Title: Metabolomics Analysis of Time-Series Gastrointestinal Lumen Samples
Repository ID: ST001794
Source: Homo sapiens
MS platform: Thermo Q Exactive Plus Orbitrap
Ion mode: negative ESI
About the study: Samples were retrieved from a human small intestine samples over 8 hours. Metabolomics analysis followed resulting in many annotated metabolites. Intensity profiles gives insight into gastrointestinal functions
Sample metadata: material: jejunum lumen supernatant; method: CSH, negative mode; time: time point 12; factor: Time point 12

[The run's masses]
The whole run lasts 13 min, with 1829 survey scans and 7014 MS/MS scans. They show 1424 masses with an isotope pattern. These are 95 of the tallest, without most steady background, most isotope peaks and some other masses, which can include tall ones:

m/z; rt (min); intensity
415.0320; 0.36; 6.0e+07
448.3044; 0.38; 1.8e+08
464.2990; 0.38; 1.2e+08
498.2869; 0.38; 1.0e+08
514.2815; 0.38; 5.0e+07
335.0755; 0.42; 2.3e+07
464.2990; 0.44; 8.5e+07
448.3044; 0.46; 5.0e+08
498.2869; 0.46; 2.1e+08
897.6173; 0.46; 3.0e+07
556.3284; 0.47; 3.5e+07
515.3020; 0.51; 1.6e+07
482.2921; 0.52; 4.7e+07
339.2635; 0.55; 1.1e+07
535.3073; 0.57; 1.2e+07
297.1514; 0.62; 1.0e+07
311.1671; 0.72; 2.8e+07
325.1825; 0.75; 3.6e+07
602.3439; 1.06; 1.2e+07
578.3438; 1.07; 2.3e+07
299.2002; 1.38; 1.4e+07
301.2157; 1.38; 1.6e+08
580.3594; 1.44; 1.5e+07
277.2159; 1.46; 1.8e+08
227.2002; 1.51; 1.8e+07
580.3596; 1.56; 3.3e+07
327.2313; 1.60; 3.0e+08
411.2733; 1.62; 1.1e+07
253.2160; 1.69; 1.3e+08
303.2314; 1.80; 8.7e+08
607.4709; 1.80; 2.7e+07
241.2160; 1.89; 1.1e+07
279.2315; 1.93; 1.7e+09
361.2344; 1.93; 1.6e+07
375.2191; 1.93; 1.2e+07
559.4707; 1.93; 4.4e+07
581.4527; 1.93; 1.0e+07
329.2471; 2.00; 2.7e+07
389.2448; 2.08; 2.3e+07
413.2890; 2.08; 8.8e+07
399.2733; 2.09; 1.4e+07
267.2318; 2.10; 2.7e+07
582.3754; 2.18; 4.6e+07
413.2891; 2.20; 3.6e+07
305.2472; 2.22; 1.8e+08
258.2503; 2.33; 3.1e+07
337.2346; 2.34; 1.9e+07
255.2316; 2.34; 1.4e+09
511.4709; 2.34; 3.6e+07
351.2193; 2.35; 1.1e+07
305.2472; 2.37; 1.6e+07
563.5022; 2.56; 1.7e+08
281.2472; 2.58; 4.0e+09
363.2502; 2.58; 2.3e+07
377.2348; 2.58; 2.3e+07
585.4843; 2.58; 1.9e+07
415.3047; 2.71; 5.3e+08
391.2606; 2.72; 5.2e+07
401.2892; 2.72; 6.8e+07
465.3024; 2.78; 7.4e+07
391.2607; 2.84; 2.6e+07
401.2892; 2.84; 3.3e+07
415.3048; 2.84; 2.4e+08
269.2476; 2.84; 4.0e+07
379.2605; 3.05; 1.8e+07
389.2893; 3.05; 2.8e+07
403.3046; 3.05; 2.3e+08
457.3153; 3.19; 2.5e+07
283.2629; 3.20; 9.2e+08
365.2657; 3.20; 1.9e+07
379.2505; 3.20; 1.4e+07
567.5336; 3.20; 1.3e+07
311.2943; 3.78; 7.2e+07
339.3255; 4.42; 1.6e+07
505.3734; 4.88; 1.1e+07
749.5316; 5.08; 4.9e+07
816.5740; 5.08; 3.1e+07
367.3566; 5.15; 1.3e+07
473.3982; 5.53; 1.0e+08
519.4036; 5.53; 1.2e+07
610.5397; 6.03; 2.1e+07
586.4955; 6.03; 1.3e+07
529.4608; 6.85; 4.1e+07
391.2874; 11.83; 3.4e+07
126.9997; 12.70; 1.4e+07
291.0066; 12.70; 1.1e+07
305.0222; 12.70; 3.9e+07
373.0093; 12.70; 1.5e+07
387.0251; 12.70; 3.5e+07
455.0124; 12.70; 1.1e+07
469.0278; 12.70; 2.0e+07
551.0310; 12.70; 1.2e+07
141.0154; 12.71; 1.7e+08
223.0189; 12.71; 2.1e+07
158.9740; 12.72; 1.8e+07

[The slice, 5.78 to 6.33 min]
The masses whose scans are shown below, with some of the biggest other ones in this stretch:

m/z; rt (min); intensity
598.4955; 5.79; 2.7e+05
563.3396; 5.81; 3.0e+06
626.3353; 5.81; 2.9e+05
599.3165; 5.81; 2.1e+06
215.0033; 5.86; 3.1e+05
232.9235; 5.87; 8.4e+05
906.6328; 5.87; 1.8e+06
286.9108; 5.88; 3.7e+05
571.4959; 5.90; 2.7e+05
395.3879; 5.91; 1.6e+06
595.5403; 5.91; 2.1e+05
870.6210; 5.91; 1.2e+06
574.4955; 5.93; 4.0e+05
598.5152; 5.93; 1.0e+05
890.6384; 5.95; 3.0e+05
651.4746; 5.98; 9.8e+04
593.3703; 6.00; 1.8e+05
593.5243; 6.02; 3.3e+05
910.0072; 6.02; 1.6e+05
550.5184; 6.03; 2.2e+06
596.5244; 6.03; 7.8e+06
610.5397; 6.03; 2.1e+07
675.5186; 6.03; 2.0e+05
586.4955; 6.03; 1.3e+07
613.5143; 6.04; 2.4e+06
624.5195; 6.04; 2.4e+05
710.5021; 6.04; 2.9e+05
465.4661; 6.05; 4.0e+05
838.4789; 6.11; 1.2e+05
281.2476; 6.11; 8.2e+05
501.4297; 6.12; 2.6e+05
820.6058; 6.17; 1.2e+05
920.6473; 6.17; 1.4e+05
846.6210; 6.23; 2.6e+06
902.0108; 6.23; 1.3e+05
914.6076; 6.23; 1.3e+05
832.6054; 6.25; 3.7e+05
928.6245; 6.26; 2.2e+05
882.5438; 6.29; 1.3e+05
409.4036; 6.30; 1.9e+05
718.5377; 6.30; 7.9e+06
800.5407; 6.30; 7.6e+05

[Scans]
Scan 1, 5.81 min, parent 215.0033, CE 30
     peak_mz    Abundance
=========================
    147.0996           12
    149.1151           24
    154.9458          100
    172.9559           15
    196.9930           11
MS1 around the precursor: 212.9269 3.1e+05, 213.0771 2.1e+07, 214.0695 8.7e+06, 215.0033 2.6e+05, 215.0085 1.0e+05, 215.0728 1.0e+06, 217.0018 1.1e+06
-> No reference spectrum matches. No formula scored well. The spectrum may be mixed.

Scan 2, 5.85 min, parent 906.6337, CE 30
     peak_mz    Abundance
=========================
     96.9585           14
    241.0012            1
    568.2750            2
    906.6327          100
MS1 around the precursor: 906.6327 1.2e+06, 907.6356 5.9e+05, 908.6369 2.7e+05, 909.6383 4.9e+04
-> Composition C48H92NO12S-; not identified further.

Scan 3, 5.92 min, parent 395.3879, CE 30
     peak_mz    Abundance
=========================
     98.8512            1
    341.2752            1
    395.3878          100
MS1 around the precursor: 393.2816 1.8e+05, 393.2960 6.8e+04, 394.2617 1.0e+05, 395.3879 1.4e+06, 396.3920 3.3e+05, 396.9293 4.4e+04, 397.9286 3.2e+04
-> Best ion formula, uncertain: C26H51O2-. A better scan would help confirm this.

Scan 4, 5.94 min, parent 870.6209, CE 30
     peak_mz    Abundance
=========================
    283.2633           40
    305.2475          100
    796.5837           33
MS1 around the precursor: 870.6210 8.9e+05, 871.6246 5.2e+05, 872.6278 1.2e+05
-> Lipid: PC 18:0_20:3 (C46H86NO8P, [M+CH3COO]-).
Peaks: 796.5837: C45H83NO8P- (loss of C3H6O2); 305.2475: C20H33O2-; 283.2633: C18H35O2-

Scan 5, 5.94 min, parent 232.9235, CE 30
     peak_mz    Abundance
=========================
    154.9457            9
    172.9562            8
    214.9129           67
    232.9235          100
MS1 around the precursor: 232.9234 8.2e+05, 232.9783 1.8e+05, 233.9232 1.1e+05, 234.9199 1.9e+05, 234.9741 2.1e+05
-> Reads as inorganic or metal-containing ion. (p = 0.80)

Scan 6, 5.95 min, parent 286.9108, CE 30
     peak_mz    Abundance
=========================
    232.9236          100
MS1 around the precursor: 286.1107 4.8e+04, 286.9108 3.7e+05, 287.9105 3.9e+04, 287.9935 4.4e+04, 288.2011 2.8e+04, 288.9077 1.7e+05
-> Reads as inorganic or metal-containing ion. A better scan would help confirm this. (p = 0.78)

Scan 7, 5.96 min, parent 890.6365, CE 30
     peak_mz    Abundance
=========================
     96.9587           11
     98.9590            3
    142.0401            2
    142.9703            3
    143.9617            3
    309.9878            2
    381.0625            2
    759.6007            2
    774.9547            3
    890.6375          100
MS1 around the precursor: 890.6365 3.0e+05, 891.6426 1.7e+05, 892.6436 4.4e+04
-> Likely the lipid SHexCer 42:1;O2 (C48H93NO11S, [M-H]-).

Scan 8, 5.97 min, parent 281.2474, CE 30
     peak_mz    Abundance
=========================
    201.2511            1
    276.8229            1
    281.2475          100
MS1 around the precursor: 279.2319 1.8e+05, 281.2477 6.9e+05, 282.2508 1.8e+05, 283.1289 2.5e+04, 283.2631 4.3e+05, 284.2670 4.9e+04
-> Composition C18H33O2-; not identified further. A better scan would help confirm this.

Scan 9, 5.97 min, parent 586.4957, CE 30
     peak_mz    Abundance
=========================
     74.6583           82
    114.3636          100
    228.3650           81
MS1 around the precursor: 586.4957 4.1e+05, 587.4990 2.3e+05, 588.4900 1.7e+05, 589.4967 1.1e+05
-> Composition C35H69ClNO3-; not identified further. This ion alone may not settle the call. Much of the strong signal is not assigned to this ion.

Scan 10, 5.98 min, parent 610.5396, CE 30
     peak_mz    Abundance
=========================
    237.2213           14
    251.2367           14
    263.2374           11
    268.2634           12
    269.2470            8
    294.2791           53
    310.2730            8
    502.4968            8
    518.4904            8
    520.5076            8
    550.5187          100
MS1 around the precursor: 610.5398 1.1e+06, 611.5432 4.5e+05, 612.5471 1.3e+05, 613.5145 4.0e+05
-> Appears at about the same time as scan 9, and together they fit one molecule, C35H69NO3, as [M+Cl]- there and [M+CH3COO]- here. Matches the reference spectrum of Cer 35:1;O2: C35H69NO3, ion [M+CH3COO]-.
Peaks: 550.5187: C35H68NO3- (loss of C2H4O2); 518.4904: C34H64NO2- (loss of C3H8O3); 294.2791: C19H36NO-; 269.2470: C17H33O2-; 263.2374: C18H31O-; 251.2367: C17H31O-; 237.2213: C16H29O-

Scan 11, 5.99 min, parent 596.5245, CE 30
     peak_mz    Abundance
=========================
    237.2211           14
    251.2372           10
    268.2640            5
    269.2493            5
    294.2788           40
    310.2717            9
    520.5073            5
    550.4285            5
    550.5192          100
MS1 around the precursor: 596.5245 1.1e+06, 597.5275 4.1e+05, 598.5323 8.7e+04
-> Appears at about the same time as scan 10, and together they fit one molecule, C35H69NO3, as [M+CH3COO]- there and [M+HCOO]- here. That would make the ion C36H70NO5-.
Peaks: 550.5192: C35H68NO3- (loss of CH2O2); 520.5073: C34H66NO2- (loss of C2H4O3); 294.2788: C19H36NO-; 268.2640: C17H34NO-; 251.2372: C17H31O-; 237.2211: C16H29O-

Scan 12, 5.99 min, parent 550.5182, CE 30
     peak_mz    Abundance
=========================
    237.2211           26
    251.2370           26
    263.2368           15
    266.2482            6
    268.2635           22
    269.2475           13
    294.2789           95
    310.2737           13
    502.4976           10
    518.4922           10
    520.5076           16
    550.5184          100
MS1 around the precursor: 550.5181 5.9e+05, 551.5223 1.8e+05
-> Elutes with scan 10, and the two masses fit one molecule, C35H69NO3, as [M+CH3COO]- there and [M-H]- here. C35H69NO3, seen as [M-H]-: Cer 35:1;O2.
Peaks: 550.5184: C35H68NO3- (precursor); 520.5076: C34H66NO2- (loss of CH2O); 518.4922: C34H64NO2- (loss of CH4O); 502.4976: C34H64NO- (loss of CH4O2); 310.2737: C19H36NO2-; 294.2789: C19H36NO-; 269.2475: C17H33O2-; 268.2635: C17H34NO-; 263.2368: C18H31O-; 251.2370: C17H31O-; 237.2211: C16H29O-

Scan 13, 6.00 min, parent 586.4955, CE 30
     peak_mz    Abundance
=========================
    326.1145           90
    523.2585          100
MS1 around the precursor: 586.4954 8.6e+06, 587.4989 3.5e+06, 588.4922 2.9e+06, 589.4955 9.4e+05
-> Comes out with scan 10, and the two masses fit one molecule, C35H69NO3, as [M+CH3COO]- there and [M+Cl]- here. The ion is then C35H69ClNO3-.

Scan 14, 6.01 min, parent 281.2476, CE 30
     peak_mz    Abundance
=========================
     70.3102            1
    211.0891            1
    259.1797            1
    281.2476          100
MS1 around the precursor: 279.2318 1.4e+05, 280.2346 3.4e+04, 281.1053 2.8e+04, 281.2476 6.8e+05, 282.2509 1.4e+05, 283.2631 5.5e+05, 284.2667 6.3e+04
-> Best ion formula, uncertain: C18H33O2-. A better scan would help confirm this.

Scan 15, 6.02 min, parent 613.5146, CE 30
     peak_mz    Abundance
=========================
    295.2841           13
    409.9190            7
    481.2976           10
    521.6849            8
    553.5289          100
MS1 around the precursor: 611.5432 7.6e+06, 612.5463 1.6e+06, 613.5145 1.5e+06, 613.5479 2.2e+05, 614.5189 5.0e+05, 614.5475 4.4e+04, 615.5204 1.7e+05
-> Elutes with scan 10, and together they fit one molecule, C35H69NO3, as [M+CH3COO]- there and [M+NO3]- here. Going by this scan only: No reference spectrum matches. Ranked ion formulas (unconfirmed): C35H69N2O6-, score 0.26.

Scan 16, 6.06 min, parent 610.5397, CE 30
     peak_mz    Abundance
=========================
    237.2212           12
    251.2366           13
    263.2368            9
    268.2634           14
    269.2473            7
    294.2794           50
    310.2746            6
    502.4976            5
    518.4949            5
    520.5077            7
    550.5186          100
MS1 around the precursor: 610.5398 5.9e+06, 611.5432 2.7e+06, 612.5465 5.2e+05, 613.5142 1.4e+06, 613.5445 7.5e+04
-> Elutes with scan 9, and together they fit one molecule, C35H69NO3, as [M+Cl]- there and [M+CH3COO]- here. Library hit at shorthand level: Cer 35:1;O2 | C35H69NO3 | [M+CH3COO]-.
Peaks: 550.5186: C35H68NO3- (loss of C2H4O2); 294.2794: C19H36NO-; 269.2473: C17H33O2-; 263.2368: C18H31O-; 251.2366: C17H31O-; 237.2212: C16H29O-

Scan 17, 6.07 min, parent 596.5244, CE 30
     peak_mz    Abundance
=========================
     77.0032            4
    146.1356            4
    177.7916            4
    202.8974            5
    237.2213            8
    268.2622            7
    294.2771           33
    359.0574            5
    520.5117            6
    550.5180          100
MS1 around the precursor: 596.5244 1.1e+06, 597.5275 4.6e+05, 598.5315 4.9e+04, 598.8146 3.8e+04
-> Appears at about the same time as scan 10, and together they fit one molecule, C35H69NO3, as [M+CH3COO]- there and [M+HCOO]- here. So this ion is probably C36H70NO5-.
Peaks: 550.5180: C35H68NO3- (loss of CH2O2); 237.2213: C16H29O-

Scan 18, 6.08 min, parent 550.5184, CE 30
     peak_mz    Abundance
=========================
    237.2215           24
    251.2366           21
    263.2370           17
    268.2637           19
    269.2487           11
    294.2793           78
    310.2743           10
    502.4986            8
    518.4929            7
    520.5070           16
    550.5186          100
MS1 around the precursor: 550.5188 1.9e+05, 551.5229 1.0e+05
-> Elutes with scan 10, and together they fit one molecule, C35H69NO3, as [M+CH3COO]- there and [M-H]- here. Lipid Cer 35:1;O2 (C35H69NO3, [M-H]-), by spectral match.
Peaks: 550.5186: C35H68NO3- (precursor); 520.5070: C34H66NO2- (loss of CH2O); 518.4929: C34H64NO2- (loss of CH4O); 310.2743: C19H36NO2-; 294.2793: C19H36NO-; 268.2637: C17H34NO-; 263.2370: C18H31O-; 251.2366: C17H31O-; 237.2215: C16H29O-

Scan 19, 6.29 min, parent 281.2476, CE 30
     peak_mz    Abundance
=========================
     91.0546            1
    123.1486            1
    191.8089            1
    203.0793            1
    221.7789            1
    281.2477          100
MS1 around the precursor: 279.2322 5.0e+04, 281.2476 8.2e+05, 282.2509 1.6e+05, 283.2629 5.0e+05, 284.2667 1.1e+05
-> Best ion formula, uncertain: C18H33O2-. Possibly formed in the source.

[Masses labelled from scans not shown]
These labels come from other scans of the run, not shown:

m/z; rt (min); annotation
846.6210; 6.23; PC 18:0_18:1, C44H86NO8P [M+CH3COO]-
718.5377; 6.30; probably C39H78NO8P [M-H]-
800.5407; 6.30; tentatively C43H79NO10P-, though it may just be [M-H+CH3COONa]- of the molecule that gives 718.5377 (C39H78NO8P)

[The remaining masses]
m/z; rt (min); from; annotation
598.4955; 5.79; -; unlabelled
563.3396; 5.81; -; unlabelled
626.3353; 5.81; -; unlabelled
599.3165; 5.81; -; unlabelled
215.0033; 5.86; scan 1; unlabelled
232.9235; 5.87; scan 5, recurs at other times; probably an inorganic or metal-containing ion (perhaps background, or a peak's tail)
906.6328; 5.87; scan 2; probably C48H92NO12S-
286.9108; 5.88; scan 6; probably an inorganic or metal-containing ion
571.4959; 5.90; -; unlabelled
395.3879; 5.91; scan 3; tentatively C26H51O2-
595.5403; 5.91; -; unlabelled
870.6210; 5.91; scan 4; PC 18:0_20:3, C46H86NO8P [M+CH3COO]-
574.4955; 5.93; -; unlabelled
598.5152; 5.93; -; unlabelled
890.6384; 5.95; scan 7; likely SHexCer 42:1;O2, C48H93NO11S [M-H]-
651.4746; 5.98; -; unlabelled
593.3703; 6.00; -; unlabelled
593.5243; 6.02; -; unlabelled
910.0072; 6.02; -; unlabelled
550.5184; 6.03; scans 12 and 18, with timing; probably [M-H]- of the molecule that gives 610.5397 (putatively Cer 35:1;O2)
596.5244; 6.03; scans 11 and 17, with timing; probably [M+HCOO]- of the molecule that gives 610.5397 (putatively Cer 35:1;O2)
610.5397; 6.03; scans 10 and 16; putatively Cer 35:1;O2, C35H69NO3 [M+CH3COO]-
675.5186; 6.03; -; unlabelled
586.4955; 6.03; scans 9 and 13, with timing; probably [M+Cl]- of the molecule that gives 610.5397 (putatively Cer 35:1;O2)
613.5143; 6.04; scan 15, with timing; probably [M+NO3]- of the molecule that gives 610.5397 (putatively Cer 35:1;O2)
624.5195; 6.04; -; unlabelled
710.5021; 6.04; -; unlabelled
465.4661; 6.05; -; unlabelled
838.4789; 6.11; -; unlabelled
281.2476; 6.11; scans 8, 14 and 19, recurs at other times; probably C18H33O2- (perhaps background, or a peak's tail)
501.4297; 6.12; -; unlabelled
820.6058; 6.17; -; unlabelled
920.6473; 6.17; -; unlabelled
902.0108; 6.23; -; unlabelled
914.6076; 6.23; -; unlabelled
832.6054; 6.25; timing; probably [M+HCOO]- of the molecule that gives 846.6210 (PC 18:0_18:1)
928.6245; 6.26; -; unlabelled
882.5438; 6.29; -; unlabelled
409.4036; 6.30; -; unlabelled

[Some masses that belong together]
- At 6.03 min, 5 masses probably come from one molecule, putatively Cer 35:1;O2 (C35H69NO3): 610.5397 [M+CH3COO]-, 550.5184 [M-H]-, 596.5244 [M+HCOO]-, 586.4955 [M+Cl]- and 613.5143 [M+NO3]-.
- At 6.23 min, 2 masses probably come from one molecule, PC 18:0_18:1 (C44H86NO8P): 846.6210 [M+CH3COO]- and 832.6054 [M+HCOO]-.